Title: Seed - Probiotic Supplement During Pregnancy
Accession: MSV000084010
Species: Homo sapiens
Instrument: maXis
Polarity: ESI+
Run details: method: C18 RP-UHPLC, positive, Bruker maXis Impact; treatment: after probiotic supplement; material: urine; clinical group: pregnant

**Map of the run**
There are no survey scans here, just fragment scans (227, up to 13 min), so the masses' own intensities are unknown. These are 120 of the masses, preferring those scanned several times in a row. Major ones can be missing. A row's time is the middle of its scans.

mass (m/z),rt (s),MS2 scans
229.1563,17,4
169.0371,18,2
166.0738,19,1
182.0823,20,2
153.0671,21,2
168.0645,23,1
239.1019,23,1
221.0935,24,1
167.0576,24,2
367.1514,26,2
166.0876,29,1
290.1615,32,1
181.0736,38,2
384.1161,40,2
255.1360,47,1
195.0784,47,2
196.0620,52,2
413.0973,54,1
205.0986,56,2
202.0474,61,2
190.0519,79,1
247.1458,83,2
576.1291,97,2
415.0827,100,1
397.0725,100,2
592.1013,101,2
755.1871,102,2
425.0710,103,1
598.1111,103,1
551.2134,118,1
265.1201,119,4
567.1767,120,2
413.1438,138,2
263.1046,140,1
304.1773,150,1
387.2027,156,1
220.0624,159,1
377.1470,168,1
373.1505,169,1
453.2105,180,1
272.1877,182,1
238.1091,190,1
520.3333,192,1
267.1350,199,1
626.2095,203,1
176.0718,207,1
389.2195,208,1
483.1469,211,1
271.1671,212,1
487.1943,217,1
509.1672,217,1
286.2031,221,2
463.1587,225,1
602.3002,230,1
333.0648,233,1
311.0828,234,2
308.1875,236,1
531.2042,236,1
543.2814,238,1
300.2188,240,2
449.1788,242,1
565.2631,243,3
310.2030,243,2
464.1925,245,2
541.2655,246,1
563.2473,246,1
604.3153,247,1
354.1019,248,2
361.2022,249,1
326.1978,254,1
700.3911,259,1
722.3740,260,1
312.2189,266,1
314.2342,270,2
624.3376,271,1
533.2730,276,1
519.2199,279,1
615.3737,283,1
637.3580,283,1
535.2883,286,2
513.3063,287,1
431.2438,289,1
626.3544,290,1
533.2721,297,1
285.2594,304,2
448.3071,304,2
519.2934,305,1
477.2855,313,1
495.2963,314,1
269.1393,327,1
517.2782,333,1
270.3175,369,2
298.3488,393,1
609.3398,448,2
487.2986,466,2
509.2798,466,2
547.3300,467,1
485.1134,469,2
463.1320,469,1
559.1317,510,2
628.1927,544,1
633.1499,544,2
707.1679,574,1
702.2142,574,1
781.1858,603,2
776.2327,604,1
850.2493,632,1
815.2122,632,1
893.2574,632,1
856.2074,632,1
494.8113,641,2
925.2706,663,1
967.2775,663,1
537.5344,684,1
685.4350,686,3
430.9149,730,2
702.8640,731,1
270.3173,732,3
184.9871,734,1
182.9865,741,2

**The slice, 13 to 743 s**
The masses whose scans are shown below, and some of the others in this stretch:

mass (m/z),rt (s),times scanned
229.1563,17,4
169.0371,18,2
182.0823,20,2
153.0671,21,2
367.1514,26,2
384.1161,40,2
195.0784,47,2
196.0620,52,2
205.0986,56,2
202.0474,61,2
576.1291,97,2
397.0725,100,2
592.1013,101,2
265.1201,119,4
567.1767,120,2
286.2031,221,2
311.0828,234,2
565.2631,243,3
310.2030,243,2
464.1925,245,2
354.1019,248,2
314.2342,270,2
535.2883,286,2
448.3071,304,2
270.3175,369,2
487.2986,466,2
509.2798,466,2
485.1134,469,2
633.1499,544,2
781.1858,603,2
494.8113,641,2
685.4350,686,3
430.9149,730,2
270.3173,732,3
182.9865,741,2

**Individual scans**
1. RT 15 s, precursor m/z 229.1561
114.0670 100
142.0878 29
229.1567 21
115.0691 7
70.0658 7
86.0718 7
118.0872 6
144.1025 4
Best ion formula, uncertain: C11H21N2O3+. A better scan would help confirm this.

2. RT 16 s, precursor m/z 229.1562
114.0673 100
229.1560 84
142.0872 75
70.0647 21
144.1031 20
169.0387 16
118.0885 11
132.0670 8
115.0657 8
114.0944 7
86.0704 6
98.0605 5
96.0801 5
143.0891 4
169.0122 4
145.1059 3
Best ion formula, uncertain: C11H21N2O3+. A better scan would help confirm this.

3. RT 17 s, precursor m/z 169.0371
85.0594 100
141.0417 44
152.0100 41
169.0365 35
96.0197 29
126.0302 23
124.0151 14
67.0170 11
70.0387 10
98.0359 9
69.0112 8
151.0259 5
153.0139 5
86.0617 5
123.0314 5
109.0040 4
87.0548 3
Mass differences fit NH3 to 152.0100, CO to 141.0417, HNCO to 126.0302, CH3NO to 124.0151. Tentatively Uric acid, O=c1[nH]c(=O)c2[nH]c(O)nc2[nH]1 (C5H4N4O3, [M+H]+). Confidence 0.62. Likely class: Imidazopyrimidines.
Structure candidates for C5H4N4O3 [M+H]+, most likely first: 0.62 Uric acid, O=c1[nH]c(=O)c2[nH]c(O)nc2[nH]1; 0.09 2,4-dihydro-1H-pyrazolo[4,3-d]pyrimidine-3,5,7-trione, O=c1[nH]c(=O)c2[nH][nH]c(=O)c2[nH]1; 0.07 7-hydroxy-3,9-dihydropurine-2,8-dione, O=c1ncc2c([nH]1)[nH]c(=O)n2O; 0.06 3-hydroxy-7,9-dihydropurine-2,8-dione, O=c1[nH]c2cnc(=O)n(O)c2[nH]1; 0.04 (2,4,6-trioxo-1,3-diazinan-5-yl)cyanamide, N#CNC1C(=O)NC(=O)NC1=O; 0.12 not listed

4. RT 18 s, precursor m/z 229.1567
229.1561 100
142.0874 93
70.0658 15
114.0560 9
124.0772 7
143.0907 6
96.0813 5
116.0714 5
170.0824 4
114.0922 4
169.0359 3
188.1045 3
Peaks explained: 142.0874 C7H12NO2+, 124.0772 C7H10NO+, 114.0560 C5H8NO2+, 70.0658 C4H8N+. Tentatively Tmap, CC(C(=O)N1CCCC1C(=O)[O-])[N+](C)(C)C (C11H21N2O3, [M]+). Confidence 0.68.
Structure candidates, most likely first: 0.68 Tmap, CC(C(=O)N1CCCC1C(=O)[O-])[N+](C)(C)C as [M]+; 0.03 C[N+](C)(C)CCC(=O)N1CCCC1C(=O)O as [M]+ (in silico); 0.29 not listed

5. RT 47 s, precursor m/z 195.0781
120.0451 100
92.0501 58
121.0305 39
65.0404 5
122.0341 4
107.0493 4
Mass differences fit C2H5NO2 to 120.0451. [M+H]+ of C9H10N2O3, probably 4-Aminohippuric acid, Nc1ccc(C(=O)NCC(=O)O)cc1. Confidence 0.82.
Structure candidates for C9H10N2O3 [M+H]+, most likely first: 0.82 4-Aminohippuric acid, Nc1ccc(C(=O)NCC(=O)O)cc1; 0.18 not listed

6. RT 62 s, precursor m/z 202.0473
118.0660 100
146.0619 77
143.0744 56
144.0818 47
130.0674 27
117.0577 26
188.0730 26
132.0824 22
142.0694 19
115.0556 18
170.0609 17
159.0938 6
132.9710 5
By mass alone: 118.0660 C8H8N+. No confident formula. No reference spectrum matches.

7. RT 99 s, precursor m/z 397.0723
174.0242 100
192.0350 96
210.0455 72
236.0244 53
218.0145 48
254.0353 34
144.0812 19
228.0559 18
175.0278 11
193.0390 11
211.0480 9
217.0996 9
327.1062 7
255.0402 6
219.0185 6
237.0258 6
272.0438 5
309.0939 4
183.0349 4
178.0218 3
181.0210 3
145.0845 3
By mass alone: 144.0812 C10H10N+. Tentative formulas, best first: C16H17N2O8S+, score 0.54. Top candidate: [M+H]+ of C16H16N2O8S. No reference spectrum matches.

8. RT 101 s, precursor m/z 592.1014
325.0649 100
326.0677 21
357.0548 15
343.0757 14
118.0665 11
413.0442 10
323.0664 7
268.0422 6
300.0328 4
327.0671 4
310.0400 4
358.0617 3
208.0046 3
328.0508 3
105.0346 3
By mass alone: 118.0665 C8H8N+. Tentative formulas, best first: C22H26NO16S+, score 0.79. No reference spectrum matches.

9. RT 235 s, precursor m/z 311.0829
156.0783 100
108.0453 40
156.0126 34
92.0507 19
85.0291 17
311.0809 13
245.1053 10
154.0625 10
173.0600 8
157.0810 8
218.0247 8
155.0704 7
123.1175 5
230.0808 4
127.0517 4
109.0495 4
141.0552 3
Fragments: 245.1053 C12H13N4O2+, 156.0783 C6H10N3O2+, 156.0126 C6H6NO2S+, 108.0453 C6H6NO+, 92.0507 C6H6N+, 85.0291 C4H5O2+. [M+H]+ of C12H14N4O4S, probably Sulfadimethoxine, COc1cc(NS(=O)(=O)c2ccc(N)cc2)nc(OC)n1. Confidence 0.78.
Structure candidates for C12H14N4O4S [M+H]+, most likely first: 0.78 Sulfadimethoxine, COc1cc(NS(=O)(=O)c2ccc(N)cc2)nc(OC)n1; 0.09 sulphamoprine, COc1cc(OC)nc(NS(=O)(=O)c2ccc(N)cc2)n1; 0.05 Sulfadoxine, COc1ncnc(NS(=O)(=O)c2ccc(N)cc2)c1OC; 0.08 not listed

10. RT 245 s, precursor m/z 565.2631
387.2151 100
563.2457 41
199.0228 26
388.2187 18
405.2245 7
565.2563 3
Likely formula C27H42O11 ([M+Na]+, ion C27H42NaO11+). A better scan would help confirm this. Confidence 0.90.
Structure candidates for C27H42O11 [M+Na]+, most likely first: 0.19 Cortolone-3-glucuronide, CC12CC(OC3OC(C(=O)O)C(O)C(O)C3O)CCC1CCC1C2C(=O)CC2(C)C1CCC2(O)C(O)CO; 0.10 CC12CCC(O)CC1CCC1C2C(O)CC2(C)C1CCC2(O)C(=O)COC1OC(C(=O)O)C(O)C(O)C1O; 0.07 CC12CCC(OC3OC(C(=O)O)C(O)C(O)C3O)CC1CCC1C2C(O)CC2(C)C1CCC2(O)C(=O)CO; 0.05 CC12CC(=O)C(OC3OC(C(=O)O)C(O)C(O)C3O)CC1CCC1C2C(O)CC2(C)C1CCC2(O)CCO; 0.59 not listed

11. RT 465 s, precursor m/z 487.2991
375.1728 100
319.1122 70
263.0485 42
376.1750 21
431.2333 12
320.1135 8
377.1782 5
Tentatively CC(C)(C)c1cc2c(c(C(C)(C)C)c1)OP(=O)(O)Oc1c(cc(C(C)(C)C)cc1C(C)(C)C)C2 (C29H43O4P, [M+H]+). Confidence 0.53.
Structure candidates for C29H43O4P [M+H]+, most likely first: 0.53 CC(C)(C)c1cc2c(c(C(C)(C)C)c1)OP(=O)(O)Oc1c(cc(C(C)(C)C)cc1C(C)(C)C)C2; 0.04 CC(C)(C)c1ccc2c(C(C)(C)C)c1Cc1c(C(C)(C)C)ccc(c1C(C)(C)C)OP(=O)(O)O2; 0.04 COP1(=O)Oc2c(cc(C(C)(C)C)cc2C(C)(C)C)-c2cc(C(C)(C)C)cc(C(C)(C)C)c2O1; 0.04 CC(C)(C)c1cc2c(c(C(C)(C)C)c1)Cc1c(cc(C(C)(C)C)cc1C(C)(C)C)OP(=O)(O)O2; 0.35 not listed

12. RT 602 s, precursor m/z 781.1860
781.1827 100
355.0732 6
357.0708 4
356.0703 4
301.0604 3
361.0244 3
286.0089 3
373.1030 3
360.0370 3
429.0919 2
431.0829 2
Reads as siloxane background ion. A better scan would help confirm this. Confidence 0.93.

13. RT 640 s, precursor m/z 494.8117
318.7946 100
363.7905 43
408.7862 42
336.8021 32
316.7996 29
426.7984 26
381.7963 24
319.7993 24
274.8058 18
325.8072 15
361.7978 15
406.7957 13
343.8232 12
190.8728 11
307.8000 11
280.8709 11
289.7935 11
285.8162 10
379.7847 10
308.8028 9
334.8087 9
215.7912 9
Reads as inorganic or metal-containing ion. Confidence 0.80.

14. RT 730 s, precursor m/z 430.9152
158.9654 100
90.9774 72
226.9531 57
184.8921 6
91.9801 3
Reads as salt cluster ion. Confidence 0.80.

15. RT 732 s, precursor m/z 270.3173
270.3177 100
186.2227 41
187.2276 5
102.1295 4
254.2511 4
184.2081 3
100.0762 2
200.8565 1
Composition C18H40N+; not identified further. Confidence 0.97. Likely class: Organonitrogen compounds. A better scan would help confirm this.

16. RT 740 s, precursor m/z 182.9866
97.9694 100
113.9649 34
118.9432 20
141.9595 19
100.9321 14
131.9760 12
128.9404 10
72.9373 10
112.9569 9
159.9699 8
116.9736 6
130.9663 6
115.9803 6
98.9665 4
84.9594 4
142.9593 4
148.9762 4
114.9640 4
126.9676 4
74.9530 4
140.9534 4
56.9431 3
Reads as inorganic or metal-containing ion. Confidence 0.80.

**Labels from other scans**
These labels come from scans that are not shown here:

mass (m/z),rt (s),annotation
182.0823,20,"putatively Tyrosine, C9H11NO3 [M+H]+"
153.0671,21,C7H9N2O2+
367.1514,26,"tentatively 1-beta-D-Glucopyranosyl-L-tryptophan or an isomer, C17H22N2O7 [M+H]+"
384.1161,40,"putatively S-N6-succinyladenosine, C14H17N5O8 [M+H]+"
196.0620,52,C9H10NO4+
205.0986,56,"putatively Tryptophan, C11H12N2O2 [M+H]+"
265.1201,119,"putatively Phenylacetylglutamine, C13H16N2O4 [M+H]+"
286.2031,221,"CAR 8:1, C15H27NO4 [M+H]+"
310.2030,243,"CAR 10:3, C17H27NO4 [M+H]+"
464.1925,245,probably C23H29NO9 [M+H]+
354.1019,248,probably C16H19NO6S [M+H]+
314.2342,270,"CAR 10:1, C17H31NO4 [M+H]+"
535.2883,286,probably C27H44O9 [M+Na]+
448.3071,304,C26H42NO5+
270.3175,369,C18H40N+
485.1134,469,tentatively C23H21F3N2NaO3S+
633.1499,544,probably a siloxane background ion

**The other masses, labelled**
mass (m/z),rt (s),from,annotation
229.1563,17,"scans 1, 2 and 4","tentatively Tmap, C11H21N2O3 [M]+"
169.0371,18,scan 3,"tentatively Uric acid, C5H4N4O3 [M+H]+"
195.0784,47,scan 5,"likely 4-Aminohippuric acid, C9H10N2O3 [M+H]+"
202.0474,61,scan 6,not assigned
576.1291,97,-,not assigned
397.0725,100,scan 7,not assigned
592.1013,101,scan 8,not assigned
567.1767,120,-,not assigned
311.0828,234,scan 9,"likely Sulfadimethoxine, C12H14N4O4S [M+H]+, often an added standard"
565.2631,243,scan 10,probably C27H42O11 [M+Na]+
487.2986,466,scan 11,"tentatively CC(C)(C)c1cc2c(c(C(C)(C)C)c1)OP(=O)(O)Oc1c(cc(C(C)(C)C)cc1C(C)(C)C)C2, C29H43O4P [M+H]+, usually a lab contaminant"
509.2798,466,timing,"probably [M+Na]+ of the molecule that gives 487.2986 (C29H43O4P), usually a lab contaminant"
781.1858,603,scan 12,probably a siloxane background ion
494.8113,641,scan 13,probably an inorganic or metal-containing ion
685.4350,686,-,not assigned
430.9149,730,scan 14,probably a salt cluster ion
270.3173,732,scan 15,probably C18H40N+
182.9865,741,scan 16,probably an inorganic or metal-containing ion

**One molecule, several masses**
- At 466 s, 2 masses probably come from one molecule, tentatively CC(C)(C)c1cc2c(c(C(C)(C)C)c1)OP(=O)(O)Oc1c(cc(C(C)(C)C)cc1C(C)(C)C)C2 (C29H43O4P), usually a lab contaminant: 487.2986 [M+H]+ and 509.2798 [M+Na]+.